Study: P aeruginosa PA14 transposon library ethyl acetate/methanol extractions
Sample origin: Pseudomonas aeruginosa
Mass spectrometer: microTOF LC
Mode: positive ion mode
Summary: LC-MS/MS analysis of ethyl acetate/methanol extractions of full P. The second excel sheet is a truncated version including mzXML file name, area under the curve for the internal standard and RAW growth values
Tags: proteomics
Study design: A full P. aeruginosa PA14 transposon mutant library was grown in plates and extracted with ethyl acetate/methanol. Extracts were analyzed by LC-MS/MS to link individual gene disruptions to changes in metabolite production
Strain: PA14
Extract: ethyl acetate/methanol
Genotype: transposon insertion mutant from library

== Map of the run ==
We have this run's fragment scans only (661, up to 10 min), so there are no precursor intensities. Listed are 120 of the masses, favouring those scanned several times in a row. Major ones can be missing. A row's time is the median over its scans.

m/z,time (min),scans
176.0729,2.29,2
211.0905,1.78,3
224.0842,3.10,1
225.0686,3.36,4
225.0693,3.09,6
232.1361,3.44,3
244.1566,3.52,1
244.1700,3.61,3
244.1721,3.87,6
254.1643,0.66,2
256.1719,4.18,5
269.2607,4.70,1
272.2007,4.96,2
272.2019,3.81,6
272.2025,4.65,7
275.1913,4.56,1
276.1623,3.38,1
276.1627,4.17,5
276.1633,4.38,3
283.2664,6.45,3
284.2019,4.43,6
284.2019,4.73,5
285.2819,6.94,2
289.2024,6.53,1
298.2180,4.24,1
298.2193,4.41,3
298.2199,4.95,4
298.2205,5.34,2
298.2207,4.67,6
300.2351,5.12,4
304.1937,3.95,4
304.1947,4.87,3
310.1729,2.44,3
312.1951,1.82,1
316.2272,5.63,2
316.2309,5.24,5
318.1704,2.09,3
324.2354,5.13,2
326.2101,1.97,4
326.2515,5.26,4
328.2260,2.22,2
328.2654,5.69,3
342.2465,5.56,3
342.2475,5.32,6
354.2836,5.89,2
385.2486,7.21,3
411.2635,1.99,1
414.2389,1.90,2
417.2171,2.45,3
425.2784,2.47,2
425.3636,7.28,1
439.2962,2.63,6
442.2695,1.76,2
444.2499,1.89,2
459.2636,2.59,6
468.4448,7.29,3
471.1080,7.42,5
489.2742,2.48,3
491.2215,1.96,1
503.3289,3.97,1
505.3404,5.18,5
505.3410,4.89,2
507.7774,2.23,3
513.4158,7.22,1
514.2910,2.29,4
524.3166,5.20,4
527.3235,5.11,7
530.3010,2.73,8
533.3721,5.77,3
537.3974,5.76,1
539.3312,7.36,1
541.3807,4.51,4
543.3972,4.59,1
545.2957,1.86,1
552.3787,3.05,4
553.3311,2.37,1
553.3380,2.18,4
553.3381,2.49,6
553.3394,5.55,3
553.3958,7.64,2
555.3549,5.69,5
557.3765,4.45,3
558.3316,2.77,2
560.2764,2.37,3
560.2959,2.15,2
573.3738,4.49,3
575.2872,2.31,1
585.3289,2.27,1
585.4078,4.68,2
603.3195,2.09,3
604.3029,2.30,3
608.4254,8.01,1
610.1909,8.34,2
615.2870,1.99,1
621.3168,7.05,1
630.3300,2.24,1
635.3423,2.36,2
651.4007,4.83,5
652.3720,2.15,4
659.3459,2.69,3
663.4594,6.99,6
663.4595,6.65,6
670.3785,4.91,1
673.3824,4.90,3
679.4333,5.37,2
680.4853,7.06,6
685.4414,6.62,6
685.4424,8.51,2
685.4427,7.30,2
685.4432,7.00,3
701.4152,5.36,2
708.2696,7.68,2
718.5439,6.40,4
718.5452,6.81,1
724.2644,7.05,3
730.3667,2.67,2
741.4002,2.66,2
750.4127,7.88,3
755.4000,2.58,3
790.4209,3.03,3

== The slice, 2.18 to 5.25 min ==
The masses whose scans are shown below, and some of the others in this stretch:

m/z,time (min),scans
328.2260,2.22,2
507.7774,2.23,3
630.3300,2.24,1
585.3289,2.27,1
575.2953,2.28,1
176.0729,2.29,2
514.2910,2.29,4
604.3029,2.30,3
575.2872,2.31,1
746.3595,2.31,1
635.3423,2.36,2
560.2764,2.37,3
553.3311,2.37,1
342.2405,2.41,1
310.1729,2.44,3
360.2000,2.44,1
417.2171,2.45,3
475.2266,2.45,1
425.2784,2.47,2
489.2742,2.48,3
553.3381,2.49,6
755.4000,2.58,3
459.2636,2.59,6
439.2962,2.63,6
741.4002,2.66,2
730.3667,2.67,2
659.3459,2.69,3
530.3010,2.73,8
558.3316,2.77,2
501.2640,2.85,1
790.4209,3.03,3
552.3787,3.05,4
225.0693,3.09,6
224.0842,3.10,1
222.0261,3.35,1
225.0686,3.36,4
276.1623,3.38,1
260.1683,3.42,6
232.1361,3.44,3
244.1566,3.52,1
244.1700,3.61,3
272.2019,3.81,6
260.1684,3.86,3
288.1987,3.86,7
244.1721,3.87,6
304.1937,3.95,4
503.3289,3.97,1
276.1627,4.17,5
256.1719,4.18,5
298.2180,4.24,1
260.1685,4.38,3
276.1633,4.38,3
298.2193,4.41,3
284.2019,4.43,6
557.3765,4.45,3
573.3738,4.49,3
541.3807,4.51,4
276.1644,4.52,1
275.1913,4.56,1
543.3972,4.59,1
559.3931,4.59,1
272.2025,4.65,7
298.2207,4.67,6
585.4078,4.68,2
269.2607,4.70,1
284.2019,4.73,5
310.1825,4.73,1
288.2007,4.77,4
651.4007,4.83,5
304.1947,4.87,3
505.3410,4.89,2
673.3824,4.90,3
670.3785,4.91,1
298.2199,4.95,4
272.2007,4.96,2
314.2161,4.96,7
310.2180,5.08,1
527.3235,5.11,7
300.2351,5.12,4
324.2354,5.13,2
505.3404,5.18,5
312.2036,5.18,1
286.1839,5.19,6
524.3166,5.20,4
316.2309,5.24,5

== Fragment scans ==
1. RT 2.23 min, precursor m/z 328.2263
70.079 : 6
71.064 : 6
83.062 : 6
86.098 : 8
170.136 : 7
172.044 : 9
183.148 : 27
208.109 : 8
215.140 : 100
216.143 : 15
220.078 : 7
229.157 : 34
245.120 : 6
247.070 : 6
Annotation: Ion formula probably C16H30N3O4+. A better scan would help confirm this. (p = 0.90).
Chance of each structure for C16H29N3O4 [M+H]+: Ile-Pro-Val, CCC(C)C(N)C(=O)N1CCCC1C(=O)NC(C(=O)O)C(C)C 15% | CCC(C)C(NC(=O)C1CCCN1C(=O)C(N)C(C)C)C(=O)O 14% | Diprotin B, CC(C)CC(NC(=O)C1CCCN1C(=O)C(N)C(C)C)C(=O)O 7% | Leu-Pro-Val, CC(C)CC(N)C(=O)N1CCCC1C(=O)NC(C(=O)O)C(C)C 3% | something else 61%
Peak formulas, by exact mass: 83.062 C4H7N2+ | 86.098 C5H12N+ | 183.148 C10H19N2O+ | 215.140 C10H19N2O3+

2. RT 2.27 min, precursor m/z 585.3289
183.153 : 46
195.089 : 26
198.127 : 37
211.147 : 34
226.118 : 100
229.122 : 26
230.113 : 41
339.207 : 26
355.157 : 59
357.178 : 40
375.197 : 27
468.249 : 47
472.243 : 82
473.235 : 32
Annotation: C26H45N6O9+; most likely C26H44N6O9 as [M+H]+. No structure assigned. A better scan would help confirm this. (p = 0.85).
Chance of each structure for C26H44N6O9 [M+H]+: CCC(C)C(N)C(=O)N1CCCC1C(=O)NC(CCC(N)=O)C(=O)NC(CCC(=O)O)C(=O)NC(C(=O)O)C(C)C (in silico) 6% | CC(C)CC(N)C(=O)N1CCCC1C(=O)NC(CCC(N)=O)C(=O)NC(CCC(=O)O)C(=O)NC(C(=O)O)C(C)C (in silico) 4% | something else 90%
Peak formulas, by exact mass: 195.089 C8H11N4O2+ | 198.127 C14H16N+ | 211.147 C16H19+ | 226.118 C10H16N3O3+ | 230.113 C9H16N3O4+ | 357.178 C15H25N4O6+ | 468.249 C21H34N5O7+

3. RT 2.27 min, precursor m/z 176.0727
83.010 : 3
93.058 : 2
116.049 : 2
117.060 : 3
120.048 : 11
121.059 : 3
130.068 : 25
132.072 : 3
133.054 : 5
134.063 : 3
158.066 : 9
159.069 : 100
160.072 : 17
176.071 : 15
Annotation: Ion formula probably C10H10NO2+. A better scan would help confirm this. (p = 0.72).
Chance of each structure for C10H9NO2 [M+H]+: Cc1cc(O)c2ccccc2[n+]1[O-] (in silico) 12% | something else 88%

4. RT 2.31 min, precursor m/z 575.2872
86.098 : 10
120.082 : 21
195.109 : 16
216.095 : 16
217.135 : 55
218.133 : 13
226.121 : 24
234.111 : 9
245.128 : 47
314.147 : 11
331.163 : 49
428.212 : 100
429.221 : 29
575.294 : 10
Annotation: Tentatively NC(=O)CCC(NC(=O)C1CCCN1C(=O)C1CCCN1C(=O)C(N)Cc1ccccc1)C(=O)NC(CO)C(=O)O or a related isomer (C27H38N6O8, [M+H]+). A better scan would help confirm this. (p = 0.61).
Peak formulas, by exact mass: 120.082 C8H10N+ | 195.109 C5H15N4O4+ | 217.135 C13H17N2O+ | 245.128 C14H17N2O2+

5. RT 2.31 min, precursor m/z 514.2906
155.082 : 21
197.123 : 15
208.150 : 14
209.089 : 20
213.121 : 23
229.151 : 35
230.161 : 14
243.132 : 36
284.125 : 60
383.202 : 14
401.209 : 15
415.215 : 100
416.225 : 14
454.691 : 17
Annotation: C23H40N5O8+; most likely C23H39N5O8 as [M+H]+. No structure assigned. A better scan would help confirm this. (p = 0.73).
Peak formulas, by exact mass: 155.082 C7H11N2O2+ | 197.123 C5H17N4O4+ | 213.121 C5H17N4O5+ | 230.161 C9H20N5O2+ | 284.125 C12H18N3O5+ | 401.209 C22H29N2O5+ | 415.215 C18H31N4O7+

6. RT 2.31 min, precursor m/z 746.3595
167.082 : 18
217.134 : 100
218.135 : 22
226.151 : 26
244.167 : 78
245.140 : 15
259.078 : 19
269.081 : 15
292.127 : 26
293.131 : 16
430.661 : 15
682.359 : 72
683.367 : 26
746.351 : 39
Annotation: C35H52N7O9S+; most likely C35H51N7O9S as [M+H]+. No structure assigned. A better scan would help confirm this. (p = 0.72).
Chance of each structure for C35H51N7O9S [M+H]+: CS(=O)CCC(NC(=O)C1CCC(=O)N1)C(=O)N1CCCC1C(=O)NC(Cc1ccccc1)C(=O)N1CCCC1C(=O)NC(CCCCN)C(=O)O (in silico) 14% | something else 86%
Peak formulas, by exact mass: 167.082 C8H11N2O2+ | 217.134 C13H17N2O+ | 226.151 C6H20N5O4+ | 746.351 C35H52N7O9S+ precursor

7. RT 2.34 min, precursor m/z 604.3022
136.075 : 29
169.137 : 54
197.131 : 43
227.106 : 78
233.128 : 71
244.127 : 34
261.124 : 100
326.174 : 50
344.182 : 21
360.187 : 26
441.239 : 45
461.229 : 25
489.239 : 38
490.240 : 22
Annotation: Likely beta-casochemotide-1, CC(C)C(NC(=O)C1CCCN1C(=O)C(N)Cc1ccc(O)cc1)C(=O)NC(CCC(=O)O)C(=O)N1CCCC1C(=O)O or a close isomer (C29H41N5O9, [M+H]+). (p = 0.70).
Peak formulas, by exact mass: 136.075 C8H10NO+ | 197.131 C15H17+ | 227.106 C15H15O2+ | 233.128 C13H17N2O2+ | 489.239 C24H33N4O7+

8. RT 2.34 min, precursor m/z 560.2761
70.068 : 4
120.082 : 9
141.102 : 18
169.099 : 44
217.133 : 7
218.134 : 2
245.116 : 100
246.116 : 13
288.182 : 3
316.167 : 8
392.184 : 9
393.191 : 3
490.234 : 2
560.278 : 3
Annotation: Likely CC(N)C(=O)N1CCCC1C(=O)NC(Cc1ccccc1)C(=O)N1CCCC1C(=O)NC(CCC(=O)O)C(=O)O or a close isomer (C27H37N5O8, [M+H]+). (p = 0.74).
Peak formulas, by exact mass: 120.082 C8H10N+ | 141.102 C7H13N2O+ | 169.099 C8H13N2O2+ | 217.133 C13H17N2O+ | 560.278 C27H38N5O8+ precursor

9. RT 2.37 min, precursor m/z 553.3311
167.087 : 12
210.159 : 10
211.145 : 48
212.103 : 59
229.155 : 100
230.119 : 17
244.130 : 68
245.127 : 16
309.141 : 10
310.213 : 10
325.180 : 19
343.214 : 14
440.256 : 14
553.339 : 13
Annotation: Ion formula probably C26H45N6O7+. A better scan would help confirm this. (p = 0.65).
Peak formulas, by exact mass: 210.159 C11H20N3O+ | 211.145 C11H19N2O2+ | 212.103 C9H14N3O3+ | 229.155 C11H21N2O3+ | 230.119 C14H16NO2+ | 244.130 C10H18N3O4+ | 325.180 C10H25N6O6+ | 440.256 C25H34N3O4+ | 553.339 C26H45N6O7+ precursor

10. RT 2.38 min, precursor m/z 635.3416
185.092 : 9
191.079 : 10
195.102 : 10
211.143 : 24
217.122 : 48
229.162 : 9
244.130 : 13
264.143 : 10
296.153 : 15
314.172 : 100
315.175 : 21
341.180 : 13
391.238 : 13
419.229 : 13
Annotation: Ion formula probably C30H47N6O9+. A better scan would help confirm this. (p = 0.72).
Peak formulas, by exact mass: 185.092 C8H13N2O3+ | 195.102 C11H15O3+ | 211.143 C11H19N2O2+ | 244.130 C10H18N3O4+

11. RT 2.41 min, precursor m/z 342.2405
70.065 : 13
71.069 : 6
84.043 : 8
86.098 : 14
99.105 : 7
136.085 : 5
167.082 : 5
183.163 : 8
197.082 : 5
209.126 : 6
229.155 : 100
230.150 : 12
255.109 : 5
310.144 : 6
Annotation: Tentatively diprotin A, CCC(C)C(N)C(=O)N1CCCC1C(=O)NC(C(=O)O)C(C)CC or a related isomer (C17H31N3O4, [M+H]+). (p = 0.56).
Chance of each structure for C17H31N3O4 [M+H]+: diprotin A, CCC(C)C(N)C(=O)N1CCCC1C(=O)NC(C(=O)O)C(C)CC 34% | something else 66%
Peak formulas, by exact mass: 70.065 C4H8N+ | 84.043 C4H6NO+ | 86.098 C5H12N+ | 136.085 C7H10N3+ | 167.082 C8H11N2O2+ | 197.082 C10H13O4+ | 229.155 C11H21N2O3+ | 230.150 C10H20N3O3+

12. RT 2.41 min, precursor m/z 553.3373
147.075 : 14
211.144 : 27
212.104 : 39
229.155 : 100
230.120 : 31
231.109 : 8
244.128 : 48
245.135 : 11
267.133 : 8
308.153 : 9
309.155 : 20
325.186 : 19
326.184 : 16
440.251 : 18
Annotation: C26H45N6O7+; most likely C26H44N6O7 as [M+H]+. No structure assigned. (p = 0.93). Likely class: Peptidomimetics. A better scan would help confirm this.
Peak formulas, by exact mass: 211.144 C11H19N2O2+ | 212.104 C9H14N3O3+ | 229.155 C11H21N2O3+ | 230.120 C14H16NO2+ | 231.109 C8H15N4O4+ | 308.153 C16H22NO5+ | 326.184 C14H24N5O4+

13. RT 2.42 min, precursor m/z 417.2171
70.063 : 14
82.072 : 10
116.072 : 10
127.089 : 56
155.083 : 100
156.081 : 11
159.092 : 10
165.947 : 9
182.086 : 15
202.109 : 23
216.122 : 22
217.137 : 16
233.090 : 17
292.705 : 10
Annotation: C21H29N4O5+; most likely C21H28N4O5 as [M+H]+. No structure assigned. A better scan would help confirm this. (p = 0.90).
Chance of each structure for C21H28N4O5 [M+H]+: NCC(=O)N1CCCC1C(=O)NC(Cc1ccccc1)C(=O)N1CCCC1C(=O)O (in silico) 12% | something else 88%
Peak formulas, by exact mass: 116.072 C5H10NO2+ | 155.083 C7H11N2O2+ | 156.081 C11H10N+ | 159.092 C10H11N2+ | 202.109 C9H16NO4+ | 216.122 C10H18NO4+

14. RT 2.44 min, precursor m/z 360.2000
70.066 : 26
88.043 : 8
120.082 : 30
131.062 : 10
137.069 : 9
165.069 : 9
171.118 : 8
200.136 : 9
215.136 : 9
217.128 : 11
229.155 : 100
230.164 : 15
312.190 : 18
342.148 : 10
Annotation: Ion formula probably C16H30N3O4S+. A better scan would help confirm this. (p = 0.62).
Chance of each structure for C16H29N3O4S [M+H]+: Met-Pro-Ile, CCC(C)C(NC(=O)C1CCCN1C(=O)C(N)CCSC)C(=O)O 21% | Met-Pro-Leu, CSCCC(N)C(=O)N1CCCC1C(=O)NC(CC(C)C)C(=O)O 6% | CSCCC(N)C(=O)N1CCC(C(=O)NC(C(=O)O)C(C)C)CC1 3% | something else 70%
Peak formulas, by exact mass: 70.066 C4H8N+ | 120.082 C8H10N+ | 131.062 C8H7N2+ | 217.128 C11H21O2S+ | 229.155 C11H21N2O3+ | 230.164 C14H20N3+ | 312.190 C15H26N3O4+

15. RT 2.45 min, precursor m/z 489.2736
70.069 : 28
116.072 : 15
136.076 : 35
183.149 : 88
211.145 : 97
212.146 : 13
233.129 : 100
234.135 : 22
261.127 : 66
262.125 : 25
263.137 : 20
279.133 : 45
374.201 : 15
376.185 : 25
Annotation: Tentatively CC(C)CC(N)C(=O)N1CCCC1C(=O)NC(Cc1ccc(O)cc1)C(=O)N1CCCC1C(=O)O or a related isomer (C25H36N4O6, [M+H]+). (p = 0.52).
Chance of each structure for C25H36N4O6 [M+H]+: CC(C)CC(N)C(=O)N1CCCC1C(=O)NC(Cc1ccc(O)cc1)C(=O)N1CCCC1C(=O)O 34% | CCC(C)C(N)C(=O)N1CCCC1C(=O)NC(Cc1ccc(O)cc1)C(=O)N1CCCC1C(=O)O (in silico) 6% | something else 60%
Peak formulas, by exact mass: 116.072 C5H10NO2+ | 136.076 C8H10NO+ | 183.149 C10H19N2O+ | 211.145 C11H19N2O2+ | 233.129 C13H17N2O2+ | 261.127 C19H17O+ | 262.125 C18H16NO+ | 376.185 C19H26N3O5+

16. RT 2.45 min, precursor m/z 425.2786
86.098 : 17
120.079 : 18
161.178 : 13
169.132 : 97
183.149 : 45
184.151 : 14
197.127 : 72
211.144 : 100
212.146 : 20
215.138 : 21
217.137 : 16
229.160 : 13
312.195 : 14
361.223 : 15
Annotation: C21H37N4O5+; most likely C21H36N4O5 as [M+H]+. No structure assigned. A better scan would help confirm this. (p = 0.93).
Chance of each structure for C21H36N4O5 [M+H]+: CC(C)CC(N)C(=O)N1CCCC1C(=O)NC(C(=O)N1CCCC1C(=O)O)C(C)C (in silico) 13% | CCC(C)C(N)C(=O)N1CCCC1C(=O)NC(C(=O)N1CCCC1C(=O)O)C(C)C (in silico) 4% | something else 83%
Peak formulas, by exact mass: 86.098 C5H12N+ | 120.079 C8H10N+ | 169.132 C9H17N2O+ | 183.149 C10H19N2O+ | 211.144 C11H19N2O2+ | 215.138 C10H19N2O3+ | 229.160 C16H21O+ | 361.223 C19H29N4O3+

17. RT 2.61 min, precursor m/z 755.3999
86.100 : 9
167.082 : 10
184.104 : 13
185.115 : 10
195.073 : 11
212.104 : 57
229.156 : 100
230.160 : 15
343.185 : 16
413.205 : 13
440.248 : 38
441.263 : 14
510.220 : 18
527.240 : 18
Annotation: Ion formula probably C33H55N8O12+. A better scan would help confirm this. (p = 0.67).
Peak formulas, by exact mass: 167.082 C8H11N2O2+ | 185.115 C6H13N6O+ | 212.104 C9H14N3O3+ | 229.156 C11H21N2O3+

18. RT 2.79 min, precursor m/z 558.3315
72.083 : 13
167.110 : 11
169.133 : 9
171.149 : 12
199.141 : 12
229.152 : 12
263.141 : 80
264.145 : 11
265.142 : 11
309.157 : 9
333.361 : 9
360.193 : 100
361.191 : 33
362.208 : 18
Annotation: Tentatively CC(C)C(N)C(=O)NC(C(=O)N1CCCC1C(=O)N1CCCC1C(=O)NC(Cc1ccccc1)C(=O)O)C(C)C or a related isomer (C29H43N5O6, [M+H]+). A better scan would help confirm this. (p = 0.69).
Peak formulas, by exact mass: 169.133 C9H17N2O+ | 171.149 C9H19N2O+ | 229.152 C11H21N2O3+ | 360.193 C19H26N3O4+ | 361.191 C18H25N4O4+

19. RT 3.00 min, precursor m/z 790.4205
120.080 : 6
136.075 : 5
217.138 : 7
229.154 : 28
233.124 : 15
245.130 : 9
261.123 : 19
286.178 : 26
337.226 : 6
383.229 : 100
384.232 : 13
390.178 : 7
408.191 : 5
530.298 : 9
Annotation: C41H56N7O9+; most likely C41H55N7O9 as [M+H]+. No structure assigned. A better scan would help confirm this. (p = 0.78).
Chance of each structure for C41H55N7O9 [M+H]+: CCC(C)C(NC(=O)C1CCCN1C(=O)CNC(=O)C1CCCN1C(=O)C(Cc1ccccc1)NC(=O)C1CCCN1C(=O)C(N)Cc1ccc(O)cc1)C(=O)O 44% | something else 56%
Peak formulas, by exact mass: 120.080 C8H10N+ | 136.075 C8H10NO+ | 229.154 C11H21N2O3+ | 233.124 C8H17N4O4+ | 261.123 C14H17N2O3+

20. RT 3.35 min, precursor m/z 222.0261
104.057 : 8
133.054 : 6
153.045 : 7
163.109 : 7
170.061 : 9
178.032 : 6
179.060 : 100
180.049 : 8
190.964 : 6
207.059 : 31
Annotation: Reads as calcium adduct ion (CaC9H12NOS+). A better scan would help confirm this. (p = 0.73)

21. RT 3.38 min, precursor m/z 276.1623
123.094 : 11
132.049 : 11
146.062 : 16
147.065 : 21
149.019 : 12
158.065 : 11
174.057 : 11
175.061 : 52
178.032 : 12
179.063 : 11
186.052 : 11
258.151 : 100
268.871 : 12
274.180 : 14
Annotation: C16H22NO3+; most likely C16H21NO3 as [M+H]+. No structure assigned. A better scan would help confirm this. (p = 0.73).
Chance of each structure for C16H21NO3 [M+H]+: CCCC(O)CCCc1nc2ccccc2c(O)c1O (in silico) 6% | 3-hydroxy-2-(7-hydroxyheptyl)-1H-quinolin-4-one, OCCCCCCCc1nc2ccccc2c(O)c1O (in silico) 5% | something else 89%
Peak formulas, by exact mass: 146.062 C9H8NO+ | 258.151 C16H20NO2+

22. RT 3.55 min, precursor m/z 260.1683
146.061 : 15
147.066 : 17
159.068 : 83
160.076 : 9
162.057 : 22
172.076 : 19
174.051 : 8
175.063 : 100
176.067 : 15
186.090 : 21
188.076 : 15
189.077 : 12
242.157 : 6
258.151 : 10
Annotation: Reads as calcium adduct ion (CaC15H26N+). (p = 0.82)

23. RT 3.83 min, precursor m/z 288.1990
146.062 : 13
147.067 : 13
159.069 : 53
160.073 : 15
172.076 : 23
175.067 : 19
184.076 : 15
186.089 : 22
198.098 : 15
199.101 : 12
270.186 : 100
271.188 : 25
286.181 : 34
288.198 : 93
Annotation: Ion formula probably C18H26NO2+. A better scan would help confirm this. (p = 0.80).
Peak formulas, by exact mass: 172.076 C11H10NO+ | 270.186 C18H24NO+ | 288.198 C18H26NO2+ precursor

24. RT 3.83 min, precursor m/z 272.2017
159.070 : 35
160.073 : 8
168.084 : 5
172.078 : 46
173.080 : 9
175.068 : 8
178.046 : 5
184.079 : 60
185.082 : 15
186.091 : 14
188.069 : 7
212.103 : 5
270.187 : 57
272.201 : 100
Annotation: Ion formula probably C18H26NO+. A better scan would help confirm this.

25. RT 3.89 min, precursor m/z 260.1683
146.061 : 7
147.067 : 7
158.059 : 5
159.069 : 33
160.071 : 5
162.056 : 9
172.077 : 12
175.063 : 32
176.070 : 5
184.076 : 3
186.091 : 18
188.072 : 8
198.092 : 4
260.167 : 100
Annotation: Reads as calcium adduct ion (CaC15H26N+). (p = 0.82)

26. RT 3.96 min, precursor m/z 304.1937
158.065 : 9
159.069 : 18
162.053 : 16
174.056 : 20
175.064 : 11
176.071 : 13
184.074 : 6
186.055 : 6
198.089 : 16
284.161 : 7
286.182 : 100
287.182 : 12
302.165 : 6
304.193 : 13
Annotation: Ion formula probably C18H26NO3+. (p = 0.74).
Peak formulas, by exact mass: 162.053 C9H8NO2+ | 174.056 C10H8NO2+ | 176.071 C10H10NO2+ | 286.182 C18H24NO2+ | 304.193 C18H26NO3+ precursor

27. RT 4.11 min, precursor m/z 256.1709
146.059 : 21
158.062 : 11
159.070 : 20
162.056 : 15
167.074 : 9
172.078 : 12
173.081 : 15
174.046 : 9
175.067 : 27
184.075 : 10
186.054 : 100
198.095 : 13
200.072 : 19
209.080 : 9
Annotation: Composition C17H22NO+; not identified further. Much of the strong signal is not assigned to this ion.

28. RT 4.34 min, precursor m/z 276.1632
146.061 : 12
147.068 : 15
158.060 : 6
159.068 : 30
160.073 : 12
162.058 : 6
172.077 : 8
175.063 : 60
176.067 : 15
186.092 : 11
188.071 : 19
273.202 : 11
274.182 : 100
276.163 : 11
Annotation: Ion formula probably C16H22NO3+. A better scan would help confirm this. (p = 0.50).
Chance of each structure: 2-heptyl-1,3-dihydroxyquinolin-4-one, CCCCCCCc1c(O)c(=O)c2ccccc2n1O as [M+H]+ 6% | 1-hydroxy-2-(7-hydroxyheptyl)quinolin-1-ium-4-ol, OCCCCCCCc1cc(O)c2ccccc2[n+]1O as [M+H]+ 5% | 3-hydroxy-2-(7-hydroxyheptyl)-1H-quinolin-4-one, OCCCCCCCc1nc2ccccc2c(O)c1O as [M+H]+ (in silico) 5% | something else 84%
Peak formulas, by exact mass: 146.061 C9H8NO+ | 158.060 C10H8NO+ | 172.077 C11H10NO+ | 186.092 C12H12NO+ | 188.071 C11H10NO2+

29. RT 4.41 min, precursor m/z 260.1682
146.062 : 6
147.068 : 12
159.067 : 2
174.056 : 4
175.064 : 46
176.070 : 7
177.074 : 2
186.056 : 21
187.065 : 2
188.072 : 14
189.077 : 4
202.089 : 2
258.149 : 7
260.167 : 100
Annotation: C16H22NO2+; most likely C16H21NO2 as [M+H]+. No structure assigned. (p = 0.75).
Chance of each structure for C16H21NO2 [M+H]+: 2-heptyl-3-hydroxy-4(1H)-Quinolone, CCCCCCCc1nc2ccccc2c(O)c1O 24% | something else 76%
Peak formulas, by exact mass: 174.056 C10H8NO2+ | 176.070 C10H10NO2+ | 188.072 C11H10NO2+ | 260.167 C16H22NO2+ precursor

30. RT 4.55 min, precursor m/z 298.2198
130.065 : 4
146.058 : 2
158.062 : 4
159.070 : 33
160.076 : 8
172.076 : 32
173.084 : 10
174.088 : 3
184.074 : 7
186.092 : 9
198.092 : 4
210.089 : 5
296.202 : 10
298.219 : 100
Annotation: Tentatively CCCCCCCCC=CCc1cc(=O)c2ccccc2[nH]1 or a related isomer (C20H27NO, [M+H]+). (p = 0.50).
Peak formulas, by exact mass: 130.065 C9H8N+ | 146.058 C9H8NO+ | 158.062 C10H8NO+ | 172.076 C11H10NO+ | 186.092 C12H12NO+ | 198.092 C13H12NO+ | 298.219 C20H28NO+ precursor

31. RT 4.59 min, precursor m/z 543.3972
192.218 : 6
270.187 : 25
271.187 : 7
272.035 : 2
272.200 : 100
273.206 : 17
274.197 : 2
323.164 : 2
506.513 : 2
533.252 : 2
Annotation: Ion formula probably C36H51N2O2+. (p = 0.82).
Peak formulas, by exact mass: 270.187 C18H24NO+ | 272.200 C18H26NO+

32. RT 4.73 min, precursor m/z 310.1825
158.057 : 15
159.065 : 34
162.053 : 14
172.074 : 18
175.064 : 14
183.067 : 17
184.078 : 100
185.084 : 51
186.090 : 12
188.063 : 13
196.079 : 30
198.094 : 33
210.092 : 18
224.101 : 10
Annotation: Ion formula probably C20H24NO2+. A better scan would help confirm this. Much of the strong signal is not assigned to this ion.

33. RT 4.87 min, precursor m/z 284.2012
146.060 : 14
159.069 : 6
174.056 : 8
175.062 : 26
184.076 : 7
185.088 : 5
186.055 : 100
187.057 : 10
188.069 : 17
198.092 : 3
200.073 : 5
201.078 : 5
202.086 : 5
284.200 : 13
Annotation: Reads as calcium adduct ion (CaC13H30N3O+). (p = 0.91)

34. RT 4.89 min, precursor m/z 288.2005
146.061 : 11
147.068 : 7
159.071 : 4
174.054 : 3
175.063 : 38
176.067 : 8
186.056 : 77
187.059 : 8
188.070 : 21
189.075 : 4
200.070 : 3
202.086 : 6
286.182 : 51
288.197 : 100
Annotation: Reads as calcium adduct ion (CaC17H30N+). (p = 0.56)

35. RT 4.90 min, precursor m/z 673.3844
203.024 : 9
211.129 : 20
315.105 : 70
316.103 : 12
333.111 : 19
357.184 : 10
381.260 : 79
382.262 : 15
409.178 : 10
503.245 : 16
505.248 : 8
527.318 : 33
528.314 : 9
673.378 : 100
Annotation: Tentatively Rha-Rha-C10-C10, CCCCCCCC(CC(=O)O)OC(=O)CC(CCCCCCC)OC1OC(C)C(O)C(O)C1OC1OC(C)C(O)C(O)C1O or a related isomer (C32H58O13, [M+Na]+). (p = 0.63).
Peak formulas, by exact mass: 211.129 C10H20NaO3+ | 527.318 C26H48NaO9+ | 673.378 C32H58NaO13+ precursor

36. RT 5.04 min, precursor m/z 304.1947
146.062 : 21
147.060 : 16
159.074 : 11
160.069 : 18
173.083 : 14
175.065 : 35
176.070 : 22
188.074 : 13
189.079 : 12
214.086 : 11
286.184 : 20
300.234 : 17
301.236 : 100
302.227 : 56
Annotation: Ion formula probably C18H26NO3+. A better scan would help confirm this. Much of the strong signal is not assigned to this ion.

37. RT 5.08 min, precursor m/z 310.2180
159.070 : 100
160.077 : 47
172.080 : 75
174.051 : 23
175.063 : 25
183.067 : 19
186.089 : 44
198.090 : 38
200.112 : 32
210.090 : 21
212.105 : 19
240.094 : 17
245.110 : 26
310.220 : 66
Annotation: Ion formula probably C21H28NO+. A better scan would help confirm this. Much of the strong signal is not assigned to this ion.

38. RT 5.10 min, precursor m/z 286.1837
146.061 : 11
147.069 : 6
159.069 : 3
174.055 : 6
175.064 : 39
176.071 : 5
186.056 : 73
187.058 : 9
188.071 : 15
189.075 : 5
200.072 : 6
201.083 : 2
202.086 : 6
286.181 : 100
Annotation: Reads as calcium adduct ion (CaC15H29NNa+). (p = 0.79)

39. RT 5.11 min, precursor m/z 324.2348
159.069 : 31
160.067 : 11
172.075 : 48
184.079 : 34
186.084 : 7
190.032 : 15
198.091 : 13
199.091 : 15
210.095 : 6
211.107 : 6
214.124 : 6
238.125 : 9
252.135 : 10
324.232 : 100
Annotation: Ion formula probably C22H30NO+. A better scan would help confirm this.

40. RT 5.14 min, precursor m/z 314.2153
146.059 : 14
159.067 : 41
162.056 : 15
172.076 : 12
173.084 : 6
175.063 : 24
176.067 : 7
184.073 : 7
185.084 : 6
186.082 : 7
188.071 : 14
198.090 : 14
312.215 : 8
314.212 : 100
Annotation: C20H28NO2+; most likely C20H27NO2 as [M+H]+. No structure assigned. (p = 0.71).
Peak formulas, by exact mass: 146.059 C9H8NO+ | 162.056 C9H8NO2+ | 172.076 C11H10NO+ | 188.071 C11H10NO2+ | 198.090 C13H12NO+ | 314.212 C20H28NO2+ precursor

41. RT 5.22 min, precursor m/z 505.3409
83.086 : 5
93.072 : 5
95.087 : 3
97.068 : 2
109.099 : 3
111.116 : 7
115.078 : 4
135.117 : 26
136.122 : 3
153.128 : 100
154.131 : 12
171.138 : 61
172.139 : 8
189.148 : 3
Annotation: Likely Rha-C10-C10, CCCCCCCC(CC(=O)O)OC(=O)CC(CCCCCCC)OC1OC(C)C(O)C(O)C1O or a close isomer (C26H48O9, [M+H]+). (p = 0.80). Likely class: Fatty Acyls.
Peak formulas, by exact mass: 83.086 C6H11+ | 111.116 C8H15+ | 135.117 C10H15+ | 153.128 C10H17O+ | 171.138 C10H19O2+

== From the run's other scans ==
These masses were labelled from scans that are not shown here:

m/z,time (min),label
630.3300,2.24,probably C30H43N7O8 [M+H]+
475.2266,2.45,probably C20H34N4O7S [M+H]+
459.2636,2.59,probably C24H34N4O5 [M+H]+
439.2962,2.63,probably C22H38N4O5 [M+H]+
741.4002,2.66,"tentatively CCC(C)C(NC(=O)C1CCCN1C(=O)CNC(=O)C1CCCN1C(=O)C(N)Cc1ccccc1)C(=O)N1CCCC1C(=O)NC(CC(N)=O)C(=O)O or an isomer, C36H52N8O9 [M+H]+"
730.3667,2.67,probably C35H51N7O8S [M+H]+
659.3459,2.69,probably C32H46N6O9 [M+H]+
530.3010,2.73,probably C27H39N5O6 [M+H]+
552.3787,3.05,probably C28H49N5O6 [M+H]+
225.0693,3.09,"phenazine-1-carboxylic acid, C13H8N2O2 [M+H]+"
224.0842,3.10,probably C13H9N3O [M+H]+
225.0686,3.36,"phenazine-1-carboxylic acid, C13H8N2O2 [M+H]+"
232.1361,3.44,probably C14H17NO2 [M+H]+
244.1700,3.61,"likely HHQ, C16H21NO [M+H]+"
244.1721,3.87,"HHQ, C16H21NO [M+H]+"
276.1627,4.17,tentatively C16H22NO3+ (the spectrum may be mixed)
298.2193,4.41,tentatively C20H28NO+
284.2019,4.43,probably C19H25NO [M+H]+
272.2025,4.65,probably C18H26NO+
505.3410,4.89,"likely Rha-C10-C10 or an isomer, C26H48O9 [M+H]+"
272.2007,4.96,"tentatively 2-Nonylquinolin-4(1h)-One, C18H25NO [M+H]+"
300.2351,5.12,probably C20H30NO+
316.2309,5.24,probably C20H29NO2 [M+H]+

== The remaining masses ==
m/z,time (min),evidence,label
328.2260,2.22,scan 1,tentatively C16H30N3O4+
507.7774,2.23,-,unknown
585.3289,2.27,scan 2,probably C26H44N6O9 [M+H]+
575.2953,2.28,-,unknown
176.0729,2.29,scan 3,tentatively C10H10NO2+
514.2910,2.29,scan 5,probably C23H39N5O8 [M+H]+
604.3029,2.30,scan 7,"likely beta-casochemotide-1 or an isomer, C29H41N5O9 [M+H]+"
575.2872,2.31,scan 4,"tentatively NC(=O)CCC(NC(=O)C1CCCN1C(=O)C1CCCN1C(=O)C(N)Cc1ccccc1)C(=O)NC(CO)C(=O)O or an isomer, C27H38N6O8 [M+H]+"
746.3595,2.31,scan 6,probably C35H51N7O9S [M+H]+
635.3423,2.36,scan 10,tentatively C30H47N6O9+
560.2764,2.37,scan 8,"likely CC(N)C(=O)N1CCCC1C(=O)NC(Cc1ccccc1)C(=O)N1CCCC1C(=O)NC(CCC(=O)O)C(=O)O or an isomer, C27H37N5O8 [M+H]+"
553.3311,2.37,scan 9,tentatively C26H45N6O7+
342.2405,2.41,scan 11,"tentatively diprotin A or an isomer, C17H31N3O4 [M+H]+"
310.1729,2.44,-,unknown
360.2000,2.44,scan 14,tentatively C16H30N3O4S+
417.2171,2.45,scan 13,probably C21H28N4O5 [M+H]+
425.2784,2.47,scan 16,probably C21H36N4O5 [M+H]+
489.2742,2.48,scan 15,"tentatively CC(C)CC(N)C(=O)N1CCCC1C(=O)NC(Cc1ccc(O)cc1)C(=O)N1CCCC1C(=O)O or an isomer, C25H36N4O6 [M+H]+"
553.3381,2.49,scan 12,probably C26H44N6O7 [M+H]+
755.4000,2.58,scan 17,tentatively C33H55N8O12+
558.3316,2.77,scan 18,"tentatively CC(C)C(N)C(=O)NC(C(=O)N1CCCC1C(=O)N1CCCC1C(=O)NC(Cc1ccccc1)C(=O)O)C(C)C or an isomer, C29H43N5O6 [M+H]+"
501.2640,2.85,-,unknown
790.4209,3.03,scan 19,probably C41H55N7O9 [M+H]+
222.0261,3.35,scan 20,probably a calcium adduct ion
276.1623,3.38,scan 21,probably C16H21NO3 [M+H]+
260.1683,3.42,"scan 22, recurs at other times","probably a calcium adduct ion (perhaps background, or a peak's tail)"
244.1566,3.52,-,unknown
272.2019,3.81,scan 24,tentatively C18H26NO+
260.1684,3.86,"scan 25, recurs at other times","probably a calcium adduct ion (perhaps background, or a peak's tail)"
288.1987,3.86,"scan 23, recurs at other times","tentatively C18H26NO2+ (perhaps background, or a peak's tail)"
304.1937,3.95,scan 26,tentatively C18H26NO3+
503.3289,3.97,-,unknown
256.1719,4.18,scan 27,probably C17H22NO+ (the spectrum may be mixed)
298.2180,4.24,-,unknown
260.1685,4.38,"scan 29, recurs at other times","probably C16H21NO2 [M+H]+ (perhaps background, or a peak's tail)"
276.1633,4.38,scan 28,tentatively C16H22NO3+
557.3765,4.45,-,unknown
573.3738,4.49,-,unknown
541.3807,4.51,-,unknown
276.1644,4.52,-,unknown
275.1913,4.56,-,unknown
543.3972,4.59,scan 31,tentatively C36H51N2O2+
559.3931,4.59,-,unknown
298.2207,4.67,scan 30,"tentatively CCCCCCCCC=CCc1cc(=O)c2ccccc2[nH]1 or an isomer, C20H27NO [M+H]+"
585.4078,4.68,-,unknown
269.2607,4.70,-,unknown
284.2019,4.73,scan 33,probably a calcium adduct ion
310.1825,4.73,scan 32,tentatively C20H24NO2+ (the spectrum may be mixed)
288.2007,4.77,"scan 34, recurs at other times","probably a calcium adduct ion (perhaps background, or a peak's tail)"
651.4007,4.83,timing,probably [M+H]+ of the molecule that gives 673.3824 (tentatively Rha-Rha-C10-C10 or an isomer)
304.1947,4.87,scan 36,tentatively C18H26NO3+ (the spectrum may be mixed)
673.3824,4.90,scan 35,"tentatively Rha-Rha-C10-C10 or an isomer, C32H58O13 [M+Na]+"
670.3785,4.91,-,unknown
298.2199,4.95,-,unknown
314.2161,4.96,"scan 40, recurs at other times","probably C20H27NO2 [M+H]+ (perhaps background, or a peak's tail)"
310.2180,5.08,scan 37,tentatively C21H28NO+ (the spectrum may be mixed)
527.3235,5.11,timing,probably [M+Na]+ of the molecule that gives 505.3404 (likely Rha-C10-C10 or an isomer)
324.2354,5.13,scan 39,tentatively C22H30NO+
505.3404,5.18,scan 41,"likely Rha-C10-C10 or an isomer, C26H48O9 [M+H]+"
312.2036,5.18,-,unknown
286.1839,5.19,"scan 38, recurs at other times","probably a calcium adduct ion (perhaps background, or a peak's tail)"
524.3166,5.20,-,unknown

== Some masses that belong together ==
- At 4.90 min, 2 masses probably come from one molecule, tentatively Rha-Rha-C10-C10 or an isomer (C32H58O13): 673.3824 [M+Na]+ and 651.4007 [M+H]+.
- At 5.18 min, 2 masses probably come from one molecule, likely Rha-C10-C10 or an isomer (C26H48O9): 505.3404 [M+H]+ and 527.3235 [M+Na]+.